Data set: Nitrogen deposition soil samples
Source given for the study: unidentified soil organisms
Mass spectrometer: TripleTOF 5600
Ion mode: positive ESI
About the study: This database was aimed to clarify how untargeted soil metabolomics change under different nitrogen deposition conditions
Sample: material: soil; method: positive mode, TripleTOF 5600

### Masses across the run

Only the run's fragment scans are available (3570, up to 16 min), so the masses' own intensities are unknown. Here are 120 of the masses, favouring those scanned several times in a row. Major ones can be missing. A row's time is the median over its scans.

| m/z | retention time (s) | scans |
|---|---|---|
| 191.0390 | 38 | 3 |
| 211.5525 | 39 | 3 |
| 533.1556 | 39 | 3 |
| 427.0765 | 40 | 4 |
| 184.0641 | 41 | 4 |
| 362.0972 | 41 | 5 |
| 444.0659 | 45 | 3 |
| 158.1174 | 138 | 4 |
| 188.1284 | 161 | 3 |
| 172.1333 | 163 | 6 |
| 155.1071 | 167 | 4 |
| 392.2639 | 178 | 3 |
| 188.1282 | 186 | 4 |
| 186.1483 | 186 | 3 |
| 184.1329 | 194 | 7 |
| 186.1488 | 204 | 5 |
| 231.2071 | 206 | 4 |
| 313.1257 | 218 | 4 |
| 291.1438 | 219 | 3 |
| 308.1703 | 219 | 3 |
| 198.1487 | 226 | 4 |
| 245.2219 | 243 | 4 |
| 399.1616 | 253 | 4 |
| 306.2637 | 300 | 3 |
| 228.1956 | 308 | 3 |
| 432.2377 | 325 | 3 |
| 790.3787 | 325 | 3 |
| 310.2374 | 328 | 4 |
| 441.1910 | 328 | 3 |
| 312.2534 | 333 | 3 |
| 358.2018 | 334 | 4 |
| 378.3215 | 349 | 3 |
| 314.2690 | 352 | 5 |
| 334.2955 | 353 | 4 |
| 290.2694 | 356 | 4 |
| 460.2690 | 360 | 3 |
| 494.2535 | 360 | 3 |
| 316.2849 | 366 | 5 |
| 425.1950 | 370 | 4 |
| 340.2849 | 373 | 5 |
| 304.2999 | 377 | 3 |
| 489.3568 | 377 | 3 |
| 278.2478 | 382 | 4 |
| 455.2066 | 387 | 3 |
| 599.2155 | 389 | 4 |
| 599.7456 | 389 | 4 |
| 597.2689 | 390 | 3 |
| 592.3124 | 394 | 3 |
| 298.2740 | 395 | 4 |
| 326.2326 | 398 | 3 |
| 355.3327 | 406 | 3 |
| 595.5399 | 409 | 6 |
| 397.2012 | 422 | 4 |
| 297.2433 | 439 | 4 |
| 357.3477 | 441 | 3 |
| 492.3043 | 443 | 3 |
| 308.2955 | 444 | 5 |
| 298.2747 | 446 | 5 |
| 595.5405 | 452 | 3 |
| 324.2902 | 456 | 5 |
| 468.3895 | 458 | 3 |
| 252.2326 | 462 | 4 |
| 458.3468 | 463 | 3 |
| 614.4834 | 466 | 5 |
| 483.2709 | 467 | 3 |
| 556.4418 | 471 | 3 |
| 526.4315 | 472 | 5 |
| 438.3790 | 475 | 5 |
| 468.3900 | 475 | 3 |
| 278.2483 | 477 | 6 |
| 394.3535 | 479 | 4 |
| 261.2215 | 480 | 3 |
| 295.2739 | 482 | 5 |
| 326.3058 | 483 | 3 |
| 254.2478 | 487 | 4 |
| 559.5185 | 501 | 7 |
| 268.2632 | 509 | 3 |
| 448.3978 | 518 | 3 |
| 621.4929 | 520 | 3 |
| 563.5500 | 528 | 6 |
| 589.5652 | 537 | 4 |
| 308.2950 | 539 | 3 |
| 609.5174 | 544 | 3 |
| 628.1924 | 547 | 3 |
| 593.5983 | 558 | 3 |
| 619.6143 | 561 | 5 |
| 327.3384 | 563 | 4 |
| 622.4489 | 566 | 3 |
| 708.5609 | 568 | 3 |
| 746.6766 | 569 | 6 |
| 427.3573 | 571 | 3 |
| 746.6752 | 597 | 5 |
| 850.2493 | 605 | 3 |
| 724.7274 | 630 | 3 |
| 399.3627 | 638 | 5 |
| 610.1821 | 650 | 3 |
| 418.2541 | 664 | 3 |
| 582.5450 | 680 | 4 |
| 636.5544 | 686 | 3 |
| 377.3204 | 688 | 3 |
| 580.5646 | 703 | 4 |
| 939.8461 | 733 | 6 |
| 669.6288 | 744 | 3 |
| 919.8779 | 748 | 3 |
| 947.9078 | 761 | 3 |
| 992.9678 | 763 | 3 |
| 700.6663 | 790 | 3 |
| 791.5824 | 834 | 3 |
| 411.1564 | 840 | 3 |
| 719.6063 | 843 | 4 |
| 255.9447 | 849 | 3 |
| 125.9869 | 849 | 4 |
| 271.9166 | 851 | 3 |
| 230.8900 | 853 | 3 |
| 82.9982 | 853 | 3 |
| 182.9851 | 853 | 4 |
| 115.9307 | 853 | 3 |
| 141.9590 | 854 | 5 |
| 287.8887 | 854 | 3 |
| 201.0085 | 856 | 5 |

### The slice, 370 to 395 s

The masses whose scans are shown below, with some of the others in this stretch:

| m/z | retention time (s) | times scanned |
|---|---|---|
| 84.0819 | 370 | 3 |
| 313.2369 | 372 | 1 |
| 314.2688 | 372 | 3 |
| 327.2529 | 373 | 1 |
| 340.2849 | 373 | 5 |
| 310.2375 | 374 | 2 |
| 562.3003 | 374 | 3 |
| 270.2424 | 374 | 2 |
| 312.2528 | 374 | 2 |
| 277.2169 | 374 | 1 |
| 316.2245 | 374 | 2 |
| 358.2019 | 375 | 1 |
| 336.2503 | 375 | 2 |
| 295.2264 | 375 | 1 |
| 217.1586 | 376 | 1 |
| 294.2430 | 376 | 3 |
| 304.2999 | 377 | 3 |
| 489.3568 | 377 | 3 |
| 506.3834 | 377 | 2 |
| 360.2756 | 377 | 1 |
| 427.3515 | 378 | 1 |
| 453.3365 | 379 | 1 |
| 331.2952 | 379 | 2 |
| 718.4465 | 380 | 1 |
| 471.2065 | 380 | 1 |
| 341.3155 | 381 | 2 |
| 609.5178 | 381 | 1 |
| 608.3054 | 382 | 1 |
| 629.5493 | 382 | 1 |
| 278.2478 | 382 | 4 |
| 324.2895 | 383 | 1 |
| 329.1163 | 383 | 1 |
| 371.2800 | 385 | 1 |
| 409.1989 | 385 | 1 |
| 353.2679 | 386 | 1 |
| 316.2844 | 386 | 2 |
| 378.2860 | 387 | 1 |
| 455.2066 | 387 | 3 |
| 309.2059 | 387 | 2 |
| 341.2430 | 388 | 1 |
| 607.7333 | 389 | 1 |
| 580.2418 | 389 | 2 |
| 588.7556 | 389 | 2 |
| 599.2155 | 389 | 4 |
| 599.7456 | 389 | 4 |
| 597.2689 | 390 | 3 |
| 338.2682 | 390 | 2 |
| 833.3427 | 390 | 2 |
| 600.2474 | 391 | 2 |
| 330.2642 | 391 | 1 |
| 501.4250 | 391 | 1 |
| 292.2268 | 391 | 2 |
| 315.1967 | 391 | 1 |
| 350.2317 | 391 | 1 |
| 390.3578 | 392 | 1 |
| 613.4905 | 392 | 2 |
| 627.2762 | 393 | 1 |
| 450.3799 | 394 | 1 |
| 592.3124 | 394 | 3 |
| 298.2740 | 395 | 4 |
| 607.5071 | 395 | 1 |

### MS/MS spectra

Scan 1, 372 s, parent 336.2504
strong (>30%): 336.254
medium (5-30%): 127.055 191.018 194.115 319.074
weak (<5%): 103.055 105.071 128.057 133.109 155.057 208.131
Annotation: Ion formula C18H35NNaO3+; adduct and structure open. This ion alone may not settle the call.

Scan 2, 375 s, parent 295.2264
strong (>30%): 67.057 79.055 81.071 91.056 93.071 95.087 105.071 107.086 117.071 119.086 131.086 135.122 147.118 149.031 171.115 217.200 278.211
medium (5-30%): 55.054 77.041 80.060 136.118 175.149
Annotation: Fragment formulas: 131.086 C10H11+, 119.086 C9H11+, 105.071 C8H9+, 93.071 C7H9+, 81.071 C6H9+, 79.055 C6H7+. Ion formula C18H31O3+; adduct and structure open.

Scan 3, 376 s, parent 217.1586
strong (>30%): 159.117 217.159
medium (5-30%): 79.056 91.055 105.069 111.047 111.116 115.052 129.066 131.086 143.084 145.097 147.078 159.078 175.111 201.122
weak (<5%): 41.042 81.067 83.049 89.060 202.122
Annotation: Neutral losses: C3H6 to 175.111. Tentative composition C15H21O+. This scan alone may not settle the call.

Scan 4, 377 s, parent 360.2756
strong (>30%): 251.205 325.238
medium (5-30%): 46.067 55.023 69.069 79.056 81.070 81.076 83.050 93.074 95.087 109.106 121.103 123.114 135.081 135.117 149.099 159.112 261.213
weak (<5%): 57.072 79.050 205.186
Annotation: Neutral losses: H2O + NH3 to 325.238. Tentative composition C19H38NO5+. The call may need more than this one scan.

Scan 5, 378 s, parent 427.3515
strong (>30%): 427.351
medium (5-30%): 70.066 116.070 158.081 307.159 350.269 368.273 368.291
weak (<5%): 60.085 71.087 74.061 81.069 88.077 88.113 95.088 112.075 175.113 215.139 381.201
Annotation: Small ions: 116.070 C5H10NO2+, 74.061 C3H8NO+, 70.066 C4H8N+. Possible markers: 70.066 (proline immonium). No formula scored well. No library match.

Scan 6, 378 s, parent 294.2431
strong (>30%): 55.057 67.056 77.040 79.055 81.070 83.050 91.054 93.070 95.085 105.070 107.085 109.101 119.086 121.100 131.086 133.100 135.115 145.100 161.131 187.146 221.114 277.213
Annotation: Assigned product ions: 93.070 C7H9+, 81.070 C6H9+. Ion formula C18H32NO2+; adduct and structure open.

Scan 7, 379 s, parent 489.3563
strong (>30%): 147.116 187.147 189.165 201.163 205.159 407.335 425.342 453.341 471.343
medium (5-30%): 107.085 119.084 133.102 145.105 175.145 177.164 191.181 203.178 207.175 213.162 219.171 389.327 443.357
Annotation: Neutral losses: H2O to 471.343, CH2O2 + H2O to 425.342. Likely euscaphic acid, CC1CCC2(C(=O)O)CCC3(C)C(=CCC4C5(C)CC(O)C(O)C(C)(C)C5CCC43C)C2C1(C)O or a close isomer (C30H48O5, [M+H]+).
Candidates for C30H48O5 [M+H]+, with the chance of each:
  euscaphic acid, CC1CCC2(C(=O)O)CCC3(C)C(=CCC4C5(C)CC(O)C(O)C(C)(C)C5CCC43C)C2C1(C)O, p=48%
  arjunic acid, CC1(C)CCC2(C(=O)O)CCC3(C)C(=CCC4C5(C)CC(O)C(O)C(C)(C)C5CCC43C)C2C1O, p=7%
  CC(C(=O)O)C1(O)CCC2C3=CCC4C5(C)CC(O)C(O)C(C)(C)C5CCC4(C)C3(C)CCC21C, p=4%
  CC1(C)CCC2(C(=O)O)CCC3(C)C(=CCC4C5(C)CC(O)C(O)C(C)(C)C5CCC43C)C2(O)C1, p=4%
  something else, p=37%

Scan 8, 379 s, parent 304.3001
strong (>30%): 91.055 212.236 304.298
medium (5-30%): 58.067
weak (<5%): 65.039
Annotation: Fragment formulas: 212.236 C14H30N+, 91.055 C7H7+. Benzododecinium, CCCCCCCCCCCC[N+](C)(C)Cc1ccccc1 or a close isomer (C21H38N, [M]+).
Candidates for C21H38N [M]+, with the chance of each:
  Benzododecinium, CCCCCCCCCCCC[N+](C)(C)Cc1ccccc1, p=48%
  something else, p=52%

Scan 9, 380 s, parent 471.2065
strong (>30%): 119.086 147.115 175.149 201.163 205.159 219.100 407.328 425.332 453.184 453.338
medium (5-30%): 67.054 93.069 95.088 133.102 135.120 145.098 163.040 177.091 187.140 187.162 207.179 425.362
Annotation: Small ions: 133.102 C10H13+, 119.086 C9H11+, 67.054 C5H7+. No formula scored well. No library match.

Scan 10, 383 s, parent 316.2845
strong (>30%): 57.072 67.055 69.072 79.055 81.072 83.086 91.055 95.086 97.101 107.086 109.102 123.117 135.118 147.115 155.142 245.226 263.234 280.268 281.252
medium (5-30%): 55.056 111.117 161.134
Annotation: Fragment formulas: 245.226 C18H29+, 109.102 C8H13+, 97.101 C7H13+, 95.086 C7H11+, 83.086 C6H11+, 67.055 C5H7+. Ion formula C18H38NO3+; adduct and structure open.
Candidates for C18H34O3 [M+NH4]+, with the chance of each:
  FA 18:1+1O, CCCCCCCCC1OC1CCCCCCCC(=O)O, p=38%
  something else, p=62%

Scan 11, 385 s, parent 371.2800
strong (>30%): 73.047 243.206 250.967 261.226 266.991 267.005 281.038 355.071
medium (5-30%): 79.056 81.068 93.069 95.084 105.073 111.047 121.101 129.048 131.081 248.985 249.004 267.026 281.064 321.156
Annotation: Tentative composition C21H39O5+. This scan alone may not settle the call. Much of the strong signal is not assigned to this ion.

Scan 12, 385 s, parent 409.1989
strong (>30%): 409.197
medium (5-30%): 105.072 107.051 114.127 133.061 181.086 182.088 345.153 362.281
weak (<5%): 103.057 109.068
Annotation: Ion formula C23H30NaO5+; adduct and structure open. This ion alone may not settle the call.

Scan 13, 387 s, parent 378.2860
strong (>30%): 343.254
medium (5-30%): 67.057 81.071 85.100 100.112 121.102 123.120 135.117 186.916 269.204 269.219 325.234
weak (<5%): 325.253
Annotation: Small ions: 135.117 C10H15+, 121.102 C9H13+, 100.112 C6H14N+, 81.071 C6H9+. No formula scored well. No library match.

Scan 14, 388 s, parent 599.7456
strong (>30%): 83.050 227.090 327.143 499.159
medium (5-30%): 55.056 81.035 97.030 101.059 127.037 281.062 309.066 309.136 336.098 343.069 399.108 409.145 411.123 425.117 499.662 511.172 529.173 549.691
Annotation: Small ions: 97.030 C5H5O2+, 81.035 C5H5O+. No formula scored well. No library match.

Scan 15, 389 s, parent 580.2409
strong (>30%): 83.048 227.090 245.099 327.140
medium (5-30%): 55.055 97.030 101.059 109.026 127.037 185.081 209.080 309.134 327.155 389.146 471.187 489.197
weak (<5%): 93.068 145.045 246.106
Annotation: Small ions: 97.030 C5H5O2+, 55.055 C4H7+. No formula scored well. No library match.

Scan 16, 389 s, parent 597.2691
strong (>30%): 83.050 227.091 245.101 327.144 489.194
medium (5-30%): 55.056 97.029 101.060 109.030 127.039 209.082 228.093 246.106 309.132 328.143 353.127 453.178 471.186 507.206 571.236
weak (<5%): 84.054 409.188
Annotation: Small ions: 83.050 C5H7O+, 55.056 C4H7+. No formula scored well. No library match.

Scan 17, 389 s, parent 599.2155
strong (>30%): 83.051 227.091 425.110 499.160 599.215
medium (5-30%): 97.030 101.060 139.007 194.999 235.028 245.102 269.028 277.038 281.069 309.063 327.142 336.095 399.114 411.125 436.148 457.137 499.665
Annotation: Small ions: 83.051 C5H7O+. No formula scored well. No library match.

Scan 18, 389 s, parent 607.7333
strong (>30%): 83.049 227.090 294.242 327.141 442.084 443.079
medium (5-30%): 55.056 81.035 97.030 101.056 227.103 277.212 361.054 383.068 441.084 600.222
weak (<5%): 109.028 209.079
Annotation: Small ions: 97.030 C5H5O2+, 81.035 C5H5O+, 55.056 C4H7+. No formula scored well. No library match.

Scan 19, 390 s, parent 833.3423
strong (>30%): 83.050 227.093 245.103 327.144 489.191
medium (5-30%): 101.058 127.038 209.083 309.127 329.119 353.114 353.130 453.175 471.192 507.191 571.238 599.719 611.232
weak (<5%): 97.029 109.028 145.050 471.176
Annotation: Tentative composition C38H57O20+.

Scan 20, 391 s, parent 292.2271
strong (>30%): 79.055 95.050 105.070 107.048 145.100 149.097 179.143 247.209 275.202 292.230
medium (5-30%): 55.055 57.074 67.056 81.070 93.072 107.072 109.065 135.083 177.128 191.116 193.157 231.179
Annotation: Neutral losses: NH3 to 275.202. Ion C18H30NO2+, likely [M+H]+ of C18H29NO2; structure open.

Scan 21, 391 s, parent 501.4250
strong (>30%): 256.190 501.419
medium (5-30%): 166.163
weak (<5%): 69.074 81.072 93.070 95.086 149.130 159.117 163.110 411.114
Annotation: Tentative formulas, best first: C28H57N2O5+ 0.15. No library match.

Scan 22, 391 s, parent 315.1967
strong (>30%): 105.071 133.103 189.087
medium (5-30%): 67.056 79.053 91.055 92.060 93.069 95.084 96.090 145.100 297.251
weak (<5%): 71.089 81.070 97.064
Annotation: Tentative composition C20H27O3+. This scan alone may not settle the call.

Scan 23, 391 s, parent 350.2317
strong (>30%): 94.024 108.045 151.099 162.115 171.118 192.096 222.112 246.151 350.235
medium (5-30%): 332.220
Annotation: Neutral losses: H2O to 332.220. Assigned product ions: 332.220 C20H30NO3+, 246.151 C15H20NO2+, 222.112 C12H16NO3+, 171.118 C13H15+, 108.045 C6H6NO+. Tentative composition C20H32NO4+.

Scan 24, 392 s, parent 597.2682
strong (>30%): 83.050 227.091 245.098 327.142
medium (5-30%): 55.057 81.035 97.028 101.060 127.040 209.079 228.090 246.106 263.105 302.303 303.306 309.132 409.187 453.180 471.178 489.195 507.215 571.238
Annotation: Small ions: 83.050 C5H7O+. Tentative formulas, best first: C31H42NaO10+ 0.10. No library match.

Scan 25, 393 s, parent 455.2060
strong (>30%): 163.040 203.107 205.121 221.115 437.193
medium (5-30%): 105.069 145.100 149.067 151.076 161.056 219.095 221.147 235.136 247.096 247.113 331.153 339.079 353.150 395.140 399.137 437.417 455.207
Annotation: Assigned ions: 437.193 C26H29O6+, 221.115 C13H17O3+, 203.107 C13H15O2+. Ion C26H31O7+, likely [M+H]+ of C26H30O7; structure open.

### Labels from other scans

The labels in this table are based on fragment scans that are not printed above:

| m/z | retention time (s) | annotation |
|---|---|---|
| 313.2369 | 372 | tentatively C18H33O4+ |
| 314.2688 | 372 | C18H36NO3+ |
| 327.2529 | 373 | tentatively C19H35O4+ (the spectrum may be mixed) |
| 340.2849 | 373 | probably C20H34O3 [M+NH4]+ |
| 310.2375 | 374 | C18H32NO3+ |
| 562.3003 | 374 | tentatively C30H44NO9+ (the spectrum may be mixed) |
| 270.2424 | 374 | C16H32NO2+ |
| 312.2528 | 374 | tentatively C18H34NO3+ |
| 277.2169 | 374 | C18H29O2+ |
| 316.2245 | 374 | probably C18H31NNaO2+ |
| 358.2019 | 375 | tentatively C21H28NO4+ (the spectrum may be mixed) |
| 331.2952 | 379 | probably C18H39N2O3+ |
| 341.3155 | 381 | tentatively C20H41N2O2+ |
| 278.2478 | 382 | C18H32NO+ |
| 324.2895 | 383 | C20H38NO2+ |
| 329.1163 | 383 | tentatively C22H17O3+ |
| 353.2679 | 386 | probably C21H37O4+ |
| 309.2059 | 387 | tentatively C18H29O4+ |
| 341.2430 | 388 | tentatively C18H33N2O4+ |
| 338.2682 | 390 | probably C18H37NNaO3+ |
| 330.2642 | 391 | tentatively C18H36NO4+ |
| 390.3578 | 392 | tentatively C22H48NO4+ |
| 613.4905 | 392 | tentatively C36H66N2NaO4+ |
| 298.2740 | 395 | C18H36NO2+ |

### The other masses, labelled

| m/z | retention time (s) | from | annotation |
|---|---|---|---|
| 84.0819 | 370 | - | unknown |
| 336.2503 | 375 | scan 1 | probably C18H35NNaO3+ |
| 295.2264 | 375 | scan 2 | probably C18H31O3+ |
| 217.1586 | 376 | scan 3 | tentatively C15H21O+ |
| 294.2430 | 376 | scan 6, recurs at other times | C18H32NO2+ (perhaps background, or a peak's tail) |
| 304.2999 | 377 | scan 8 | Benzododecinium or an isomer, C21H38N [M]+, usually a lab contaminant |
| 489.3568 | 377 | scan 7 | likely euscaphic acid or an isomer, C30H48O5 [M+H]+ |
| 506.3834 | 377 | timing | probably [M+NH4]+ of the molecule that gives 489.3568 (likely euscaphic acid or an isomer) |
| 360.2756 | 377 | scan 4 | tentatively C19H38NO5+ |
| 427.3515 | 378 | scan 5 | unknown |
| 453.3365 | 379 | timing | probably [M+H-2H2O]+ of the molecule that gives 489.3568 (likely euscaphic acid or an isomer) |
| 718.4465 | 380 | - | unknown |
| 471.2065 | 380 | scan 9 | unknown |
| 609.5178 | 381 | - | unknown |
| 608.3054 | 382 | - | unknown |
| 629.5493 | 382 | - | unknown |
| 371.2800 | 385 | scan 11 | tentatively C21H39O5+ (the spectrum may be mixed) |
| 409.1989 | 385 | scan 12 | probably C23H30NaO5+ |
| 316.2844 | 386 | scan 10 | C18H38NO3+ |
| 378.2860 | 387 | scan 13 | unknown |
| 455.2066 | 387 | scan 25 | probably C26H30O7 [M+H]+ |
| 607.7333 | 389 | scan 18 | unknown |
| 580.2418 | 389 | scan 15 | unknown |
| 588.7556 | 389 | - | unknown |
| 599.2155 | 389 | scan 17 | unknown |
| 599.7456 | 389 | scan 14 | unknown |
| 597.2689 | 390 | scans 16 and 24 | unknown |
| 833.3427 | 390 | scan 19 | tentatively C38H57O20+ |
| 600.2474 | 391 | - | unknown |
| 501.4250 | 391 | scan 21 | unknown |
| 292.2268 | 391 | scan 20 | probably C18H29NO2 [M+H]+ |
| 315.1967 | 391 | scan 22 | tentatively C20H27O3+ |
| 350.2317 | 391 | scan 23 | tentatively C20H32NO4+ |
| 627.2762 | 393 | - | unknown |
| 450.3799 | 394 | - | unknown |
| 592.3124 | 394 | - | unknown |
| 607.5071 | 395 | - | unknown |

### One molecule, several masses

- At 377 s, 3 masses probably come from one molecule, likely euscaphic acid or an isomer (C30H48O5): 489.3568 [M+H]+, 506.3834 [M+NH4]+ and 453.3365 [M+H-2H2O]+.